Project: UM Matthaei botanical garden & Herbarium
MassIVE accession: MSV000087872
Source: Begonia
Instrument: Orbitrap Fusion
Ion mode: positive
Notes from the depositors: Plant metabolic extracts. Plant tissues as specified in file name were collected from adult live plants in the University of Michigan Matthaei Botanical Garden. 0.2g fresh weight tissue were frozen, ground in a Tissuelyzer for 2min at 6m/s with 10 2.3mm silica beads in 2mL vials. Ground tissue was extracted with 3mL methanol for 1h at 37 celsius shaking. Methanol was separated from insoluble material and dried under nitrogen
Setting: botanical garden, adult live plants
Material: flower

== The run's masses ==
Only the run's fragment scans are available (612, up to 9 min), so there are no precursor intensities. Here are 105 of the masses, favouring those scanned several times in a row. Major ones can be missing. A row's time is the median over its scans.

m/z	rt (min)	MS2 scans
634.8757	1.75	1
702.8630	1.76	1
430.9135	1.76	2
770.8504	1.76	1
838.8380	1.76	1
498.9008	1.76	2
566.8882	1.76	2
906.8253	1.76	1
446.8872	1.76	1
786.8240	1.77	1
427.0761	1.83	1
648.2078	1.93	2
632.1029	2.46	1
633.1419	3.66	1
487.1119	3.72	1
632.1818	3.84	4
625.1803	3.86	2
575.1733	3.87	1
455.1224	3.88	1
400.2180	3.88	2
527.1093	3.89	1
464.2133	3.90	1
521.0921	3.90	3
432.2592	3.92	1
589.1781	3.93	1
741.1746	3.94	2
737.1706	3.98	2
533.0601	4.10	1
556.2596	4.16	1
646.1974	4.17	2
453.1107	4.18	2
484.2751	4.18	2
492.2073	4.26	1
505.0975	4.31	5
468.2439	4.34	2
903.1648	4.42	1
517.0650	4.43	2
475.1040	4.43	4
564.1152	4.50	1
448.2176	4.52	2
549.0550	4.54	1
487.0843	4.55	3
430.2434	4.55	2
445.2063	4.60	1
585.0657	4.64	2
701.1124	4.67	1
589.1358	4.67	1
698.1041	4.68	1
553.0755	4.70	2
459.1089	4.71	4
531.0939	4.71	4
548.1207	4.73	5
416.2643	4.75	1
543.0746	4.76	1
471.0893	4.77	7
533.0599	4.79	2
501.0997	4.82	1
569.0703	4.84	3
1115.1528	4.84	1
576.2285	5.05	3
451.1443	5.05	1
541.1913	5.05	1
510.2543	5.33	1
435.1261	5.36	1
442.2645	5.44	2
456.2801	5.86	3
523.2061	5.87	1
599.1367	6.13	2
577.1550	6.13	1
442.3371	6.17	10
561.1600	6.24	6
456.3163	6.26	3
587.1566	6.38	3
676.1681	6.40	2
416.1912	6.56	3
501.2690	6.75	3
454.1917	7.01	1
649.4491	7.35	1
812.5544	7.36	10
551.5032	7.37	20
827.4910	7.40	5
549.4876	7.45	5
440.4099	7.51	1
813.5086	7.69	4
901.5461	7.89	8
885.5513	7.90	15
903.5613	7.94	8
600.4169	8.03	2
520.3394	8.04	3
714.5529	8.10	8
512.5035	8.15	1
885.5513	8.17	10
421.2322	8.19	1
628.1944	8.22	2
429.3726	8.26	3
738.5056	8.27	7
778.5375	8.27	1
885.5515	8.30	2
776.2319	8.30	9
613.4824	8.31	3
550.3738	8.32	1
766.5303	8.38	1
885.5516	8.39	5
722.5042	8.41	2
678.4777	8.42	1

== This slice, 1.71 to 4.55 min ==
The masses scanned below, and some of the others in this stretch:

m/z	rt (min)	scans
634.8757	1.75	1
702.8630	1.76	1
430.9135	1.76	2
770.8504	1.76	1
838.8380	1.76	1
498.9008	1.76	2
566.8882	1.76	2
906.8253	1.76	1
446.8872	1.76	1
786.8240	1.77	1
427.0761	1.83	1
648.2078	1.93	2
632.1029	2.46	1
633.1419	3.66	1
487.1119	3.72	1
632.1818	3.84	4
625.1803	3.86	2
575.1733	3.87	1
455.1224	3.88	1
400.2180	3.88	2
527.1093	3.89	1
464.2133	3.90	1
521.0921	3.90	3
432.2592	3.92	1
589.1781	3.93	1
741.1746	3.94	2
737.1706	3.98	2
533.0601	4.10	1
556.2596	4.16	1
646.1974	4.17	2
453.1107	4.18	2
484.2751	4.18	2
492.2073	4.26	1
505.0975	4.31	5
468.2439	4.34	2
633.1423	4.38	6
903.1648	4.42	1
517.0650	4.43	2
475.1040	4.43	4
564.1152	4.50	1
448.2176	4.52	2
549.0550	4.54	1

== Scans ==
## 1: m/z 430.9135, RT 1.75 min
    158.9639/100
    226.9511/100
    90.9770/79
Reads as salt cluster ion.

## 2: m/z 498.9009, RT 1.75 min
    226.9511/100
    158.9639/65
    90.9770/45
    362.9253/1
Reads as salt cluster ion.

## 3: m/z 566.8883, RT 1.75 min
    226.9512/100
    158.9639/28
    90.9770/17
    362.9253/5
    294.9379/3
Reads as salt cluster ion.

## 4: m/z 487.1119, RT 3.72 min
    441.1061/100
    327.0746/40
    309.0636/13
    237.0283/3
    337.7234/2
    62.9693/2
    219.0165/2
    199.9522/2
Reads as metal adduct ion.

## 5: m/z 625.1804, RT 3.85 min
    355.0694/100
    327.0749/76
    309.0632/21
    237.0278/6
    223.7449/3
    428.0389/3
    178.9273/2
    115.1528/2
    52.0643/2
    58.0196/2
Reads as siloxane background ion.

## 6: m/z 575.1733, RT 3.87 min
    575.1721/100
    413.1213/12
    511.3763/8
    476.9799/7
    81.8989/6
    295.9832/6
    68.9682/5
Ion formula probably C26H32NaO13+. This scan alone may not settle the call.

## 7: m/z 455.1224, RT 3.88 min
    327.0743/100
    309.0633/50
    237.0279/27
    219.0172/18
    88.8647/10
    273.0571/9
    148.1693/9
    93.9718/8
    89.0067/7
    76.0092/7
Formula candidates: C18H23N4O8S+ 0.15. Mass differences fit C6H10O4 to 309.0633.

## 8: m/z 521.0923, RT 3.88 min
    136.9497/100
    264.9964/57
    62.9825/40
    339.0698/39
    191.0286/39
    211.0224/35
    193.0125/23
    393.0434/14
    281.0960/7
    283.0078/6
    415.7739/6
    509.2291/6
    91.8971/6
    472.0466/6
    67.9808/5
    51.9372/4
Ion formula C23H21O14+; adduct and structure open. This scan alone may not settle the call. Some main peaks are unassigned, so the spectrum may be mixed.

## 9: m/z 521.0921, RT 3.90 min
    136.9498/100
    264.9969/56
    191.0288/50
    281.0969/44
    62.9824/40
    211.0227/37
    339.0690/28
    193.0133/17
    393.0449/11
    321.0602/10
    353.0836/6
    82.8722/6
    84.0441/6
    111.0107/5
Ion formula C23H21O14+; adduct and structure open. This scan alone may not settle the call.

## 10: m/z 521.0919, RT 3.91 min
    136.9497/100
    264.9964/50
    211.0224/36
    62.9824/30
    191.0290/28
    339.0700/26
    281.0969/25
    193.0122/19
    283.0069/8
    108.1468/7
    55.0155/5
Ion formula C23H21O14+; adduct and structure open. This scan alone may not settle the call. Some main peaks are unassigned, so the spectrum may be mixed.

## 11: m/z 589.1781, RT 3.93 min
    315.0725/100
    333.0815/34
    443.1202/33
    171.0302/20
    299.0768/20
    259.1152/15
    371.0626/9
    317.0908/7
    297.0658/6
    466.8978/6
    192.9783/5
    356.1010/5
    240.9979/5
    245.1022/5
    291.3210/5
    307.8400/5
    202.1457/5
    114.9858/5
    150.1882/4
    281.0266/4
Formula candidates: C26H29N4O12+ 0.09. Mass differences fit C6H10O4 to 443.1202.

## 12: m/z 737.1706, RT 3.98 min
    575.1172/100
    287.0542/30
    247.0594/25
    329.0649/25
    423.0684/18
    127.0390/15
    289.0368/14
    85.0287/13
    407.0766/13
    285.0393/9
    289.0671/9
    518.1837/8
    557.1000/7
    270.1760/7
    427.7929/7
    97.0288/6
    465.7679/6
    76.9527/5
Ion formula probably C36H33O17+.
Possible structures for C36H33O17 [M]+ (probability): OCC1OC(Oc2cc3c(O)cc(O)c(C4c5c(O)cc(O)cc5OC(c5ccc(O)c(O)c5)C4O)c3[o+]c2-c2ccc(O)c(O)c2)C(O)C(O)C1O (0.43); other (0.57)
Peaks: m/z 575.1172 C30H23O12+; m/z 407.0766 C22H15O8+; m/z 329.0649 C17H13O7+; m/z 287.0542 C15H11O6+; m/z 285.0393 C15H9O6+; m/z 247.0594 C13H11O5+; m/z 127.0390 C6H7O3+; m/z 97.0288 C5H5O2+; m/z 85.0287 C4H5O2+

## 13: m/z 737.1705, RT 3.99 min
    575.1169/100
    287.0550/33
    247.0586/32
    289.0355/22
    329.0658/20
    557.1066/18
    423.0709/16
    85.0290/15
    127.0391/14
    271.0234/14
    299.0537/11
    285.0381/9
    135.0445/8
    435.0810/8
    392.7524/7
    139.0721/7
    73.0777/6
Ion formula probably C36H33O17+.
Possible structures for C36H33O17 [M]+ (probability): OCC1OC(Oc2cc3c(O)cc(O)c(C4c5c(O)cc(O)cc5OC(c5ccc(O)c(O)c5)C4O)c3[o+]c2-c2ccc(O)c(O)c2)C(O)C(O)C1O (0.43); other (0.57)
Peaks: m/z 575.1169 C30H23O12+; m/z 557.1066 C30H21O11+; m/z 423.0709 C22H15O9+; m/z 329.0658 C17H13O7+; m/z 289.0355 C14H9O7+; m/z 287.0550 C15H11O6+; m/z 285.0381 C15H9O6+; m/z 135.0445 C8H7O2+; m/z 127.0391 C6H7O3+; m/z 85.0290 C4H5O2+

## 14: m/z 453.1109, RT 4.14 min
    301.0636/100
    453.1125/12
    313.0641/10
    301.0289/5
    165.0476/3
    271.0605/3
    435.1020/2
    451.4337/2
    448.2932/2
Formula candidates: C23H21N2O6S+ 0.30.

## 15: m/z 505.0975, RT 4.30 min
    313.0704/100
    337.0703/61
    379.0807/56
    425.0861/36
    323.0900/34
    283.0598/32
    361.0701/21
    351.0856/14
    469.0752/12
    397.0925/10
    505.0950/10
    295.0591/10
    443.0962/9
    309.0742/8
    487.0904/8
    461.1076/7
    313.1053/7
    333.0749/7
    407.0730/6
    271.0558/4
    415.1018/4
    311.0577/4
C23H21O13+; most likely C23H20O13 as [M+H]+. No structure assigned.
Possible structures for C23H20O13 [M+H]+ (probability): O=C(O)C(=O)OCC1OC(c2c(O)cc3oc(-c4ccc(O)cc4)cc(=O)c3c2O)C(O)C(O)C1O (in silico) (0.17); other (0.83)
Peaks: m/z 505.0950 C23H21O13+ (precursor); m/z 469.0752 C23H17O11+ (2 H2O lost); m/z 461.1076 C22H21O11+ (CO2 lost); m/z 443.0962 C22H19O10+ (CH2O3 lost); m/z 425.0861 C22H17O9+ (CH4O4 lost); m/z 415.1018 C21H19O9+ (C2H2O4 lost); m/z 397.0925 C21H17O8+; m/z 379.0807 C21H15O7+; m/z 361.0701 C21H13O6+; m/z 351.0856 C20H15O6+; m/z 337.0703 C19H13O6+; m/z 333.0749 C20H13O5+; m/z 323.0900 C19H15O5+; m/z 313.0704 C17H13O6+; m/z 295.0591 C17H11O5+; m/z 283.0598 C16H11O5+

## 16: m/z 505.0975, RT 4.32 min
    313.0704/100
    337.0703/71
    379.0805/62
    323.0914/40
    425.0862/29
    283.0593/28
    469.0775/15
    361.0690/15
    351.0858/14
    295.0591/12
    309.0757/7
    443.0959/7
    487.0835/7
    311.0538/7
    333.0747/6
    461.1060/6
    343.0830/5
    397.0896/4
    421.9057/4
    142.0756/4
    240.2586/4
Ion formula C23H21O13+; adduct and structure open.
Peaks: m/z 469.0775 C23H17O11+ (2 H2O lost); m/z 461.1060 C22H21O11+ (CO2 lost); m/z 443.0959 C22H19O10+ (CH2O3 lost); m/z 425.0862 C22H17O9+ (CH4O4 lost); m/z 379.0805 C21H15O7+; m/z 351.0858 C20H15O6+; m/z 343.0830 C18H15O7+; m/z 337.0703 C19H13O6+; m/z 333.0747 C20H13O5+; m/z 323.0914 C19H15O5+; m/z 313.0704 C17H13O6+; m/z 311.0538 C17H11O6+; m/z 309.0757 C18H13O5+; m/z 295.0591 C17H11O5+; m/z 283.0593 C16H11O5+

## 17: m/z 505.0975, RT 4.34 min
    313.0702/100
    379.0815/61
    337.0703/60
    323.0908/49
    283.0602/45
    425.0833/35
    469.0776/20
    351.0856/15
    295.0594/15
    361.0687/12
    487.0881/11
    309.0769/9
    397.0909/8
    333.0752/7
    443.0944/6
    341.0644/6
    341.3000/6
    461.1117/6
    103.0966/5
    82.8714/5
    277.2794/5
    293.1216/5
C23H21O13+; most likely C23H20O13 as [M+H]+. No structure assigned.
Possible structures for C23H20O13 [M+H]+ (probability): O=C(O)C(=O)OCC1OC(c2c(O)cc3oc(-c4ccc(O)cc4)cc(=O)c3c2O)C(O)C(O)C1O (in silico) (0.17); other (0.83)
Peaks: m/z 487.0881 C23H19O12+ (H2O lost); m/z 469.0776 C23H17O11+ (2 H2O lost); m/z 397.0909 C21H17O8+; m/z 379.0815 C21H15O7+; m/z 351.0856 C20H15O6+; m/z 341.0644 C18H13O7+; m/z 337.0703 C19H13O6+; m/z 333.0752 C20H13O5+; m/z 323.0908 C19H15O5+; m/z 313.0702 C17H13O6+; m/z 309.0769 C18H13O5+; m/z 295.0594 C17H11O5+; m/z 283.0602 C16H11O5+

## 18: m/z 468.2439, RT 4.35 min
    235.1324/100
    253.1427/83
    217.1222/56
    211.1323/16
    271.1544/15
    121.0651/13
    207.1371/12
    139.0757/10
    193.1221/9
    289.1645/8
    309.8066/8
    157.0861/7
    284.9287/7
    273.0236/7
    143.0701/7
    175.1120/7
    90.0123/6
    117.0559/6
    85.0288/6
C20H38NO11+; most likely C20H34O11 as [M+NH4]+. No structure assigned.
Peaks: m/z 289.1645 C14H25O6+; m/z 271.1544 C14H23O5+; m/z 253.1427 C14H21O4+; m/z 235.1324 C14H19O3+; m/z 217.1222 C14H17O2+; m/z 211.1323 C12H19O3+; m/z 207.1371 C13H19O2+; m/z 193.1221 C12H17O2+; m/z 175.1120 C12H15O+; m/z 157.0861 C8H13O3+; m/z 143.0701 C7H11O3+; m/z 139.0757 C8H11O2+; m/z 121.0651 C8H9O+; m/z 85.0288 C4H5O2+

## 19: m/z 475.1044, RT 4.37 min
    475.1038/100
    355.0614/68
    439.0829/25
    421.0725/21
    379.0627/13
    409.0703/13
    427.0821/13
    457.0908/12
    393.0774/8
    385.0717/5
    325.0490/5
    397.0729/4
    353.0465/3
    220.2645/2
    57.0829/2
Formula candidates: C26H19O9+ 0.71. Under C26H19O9+: fragments: 457.0908 C26H17O8+, 439.0829 C26H15O7+, 427.0821 C25H15O7+, 409.0703 C25H13O6+, 397.0729 C24H13O6+, 393.0774 C25H13O5+, 385.0717 C23H13O6+. Mass differences fit 2 H2O to 439.0829, 3 H2O to 421.0725.

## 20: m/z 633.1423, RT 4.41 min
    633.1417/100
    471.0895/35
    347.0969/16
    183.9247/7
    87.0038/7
Ion formula C27H30NaO16+; adduct and structure open.
Possible structures for C27H30O16 [M+Na]+ (probability): kaempferol 3,7-di-O-glucoside, O=c1c(OC2OC(CO)C(O)C(O)C2O)c(-c2ccc(O)cc2)oc2cc(OC3OC(CO)C(O)C(O)C3O)cc(O)c12 (0.08); O=c1c(-c2cccc(OC3OC(COC4OC(CO)C(O)C(O)C4O)C(O)C(O)C3O)c2)coc2cc(O)c(O)c(O)c12 (0.05); Luteolin-7,3'-di-O-glucoside, O=c1cc(-c2ccc(O)c(OC3OC(CO)C(O)C(O)C3O)c2)oc2cc(OC3OC(CO)C(O)C(O)C3O)cc(O)c12 (0.04); Kaempferol 3,4'-diglucoside, O=c1c(OC2OC(CO)C(O)C(O)C2O)c(-c2ccc(OC3OC(CO)C(O)C(O)C3O)cc2)oc2cc(O)cc(O)c12 (0.04); other (0.79)
Peaks: m/z 633.1417 C27H30NaO16+ (precursor); m/z 471.0895 C21H20NaO11+

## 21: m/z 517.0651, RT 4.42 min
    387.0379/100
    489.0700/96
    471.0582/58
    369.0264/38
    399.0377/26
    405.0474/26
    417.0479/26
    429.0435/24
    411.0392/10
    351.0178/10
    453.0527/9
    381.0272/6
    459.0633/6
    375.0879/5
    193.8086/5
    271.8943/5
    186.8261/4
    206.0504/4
Mass differences fit CO to 489.0700, CH2O2 to 471.0582.

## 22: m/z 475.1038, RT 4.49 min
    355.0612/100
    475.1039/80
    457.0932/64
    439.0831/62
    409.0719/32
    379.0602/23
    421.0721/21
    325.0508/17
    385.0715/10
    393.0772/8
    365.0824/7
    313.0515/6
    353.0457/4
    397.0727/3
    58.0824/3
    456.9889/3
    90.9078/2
Formula candidates: C26H19O9+ 0.49; C14H23N2O16+ 0.47. Mass differences fit H2O to 457.0932, 2 H2O to 439.0831, 3 H2O to 421.0721.

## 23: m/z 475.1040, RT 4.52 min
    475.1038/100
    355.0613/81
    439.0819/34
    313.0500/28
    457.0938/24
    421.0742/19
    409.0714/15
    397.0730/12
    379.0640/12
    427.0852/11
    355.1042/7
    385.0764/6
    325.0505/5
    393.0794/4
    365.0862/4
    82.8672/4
Mass differences fit H2O to 457.0938, 2 H2O to 439.0819, 3 H2O to 421.0742, C6H10O5 to 313.0500.

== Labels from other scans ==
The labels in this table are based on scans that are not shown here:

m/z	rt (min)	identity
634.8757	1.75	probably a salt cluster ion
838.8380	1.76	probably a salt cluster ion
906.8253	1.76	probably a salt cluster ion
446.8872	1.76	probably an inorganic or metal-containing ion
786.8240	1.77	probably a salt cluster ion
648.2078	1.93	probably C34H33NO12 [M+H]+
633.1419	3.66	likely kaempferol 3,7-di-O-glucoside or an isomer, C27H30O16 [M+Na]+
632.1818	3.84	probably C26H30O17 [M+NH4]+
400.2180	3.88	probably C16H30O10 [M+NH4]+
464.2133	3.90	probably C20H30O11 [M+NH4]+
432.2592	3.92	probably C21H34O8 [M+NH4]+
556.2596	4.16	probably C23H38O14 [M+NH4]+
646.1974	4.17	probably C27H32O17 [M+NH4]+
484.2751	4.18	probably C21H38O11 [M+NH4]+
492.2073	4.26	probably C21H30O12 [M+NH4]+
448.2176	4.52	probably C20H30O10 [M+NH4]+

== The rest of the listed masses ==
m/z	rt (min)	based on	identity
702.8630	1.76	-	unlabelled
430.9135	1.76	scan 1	probably a salt cluster ion
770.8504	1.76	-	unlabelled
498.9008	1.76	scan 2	probably a salt cluster ion
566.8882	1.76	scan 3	probably a salt cluster ion
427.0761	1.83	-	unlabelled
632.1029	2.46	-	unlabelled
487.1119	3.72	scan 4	probably a metal adduct ion
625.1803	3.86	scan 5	probably a siloxane background ion
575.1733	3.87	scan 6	tentatively C26H32NaO13+
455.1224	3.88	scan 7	unlabelled
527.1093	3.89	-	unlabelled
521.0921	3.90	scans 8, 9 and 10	probably C23H21O14+ (the spectrum may be mixed)
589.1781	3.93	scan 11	unlabelled
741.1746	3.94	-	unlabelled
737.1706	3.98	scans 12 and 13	tentatively C36H33O17+
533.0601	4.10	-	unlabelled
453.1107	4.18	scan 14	unlabelled
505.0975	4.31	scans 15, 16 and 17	probably C23H20O13 [M+H]+
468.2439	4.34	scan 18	probably C20H34O11 [M+NH4]+
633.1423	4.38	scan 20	C27H30NaO16+
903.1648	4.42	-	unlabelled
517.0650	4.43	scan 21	unlabelled
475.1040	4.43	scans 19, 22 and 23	unlabelled
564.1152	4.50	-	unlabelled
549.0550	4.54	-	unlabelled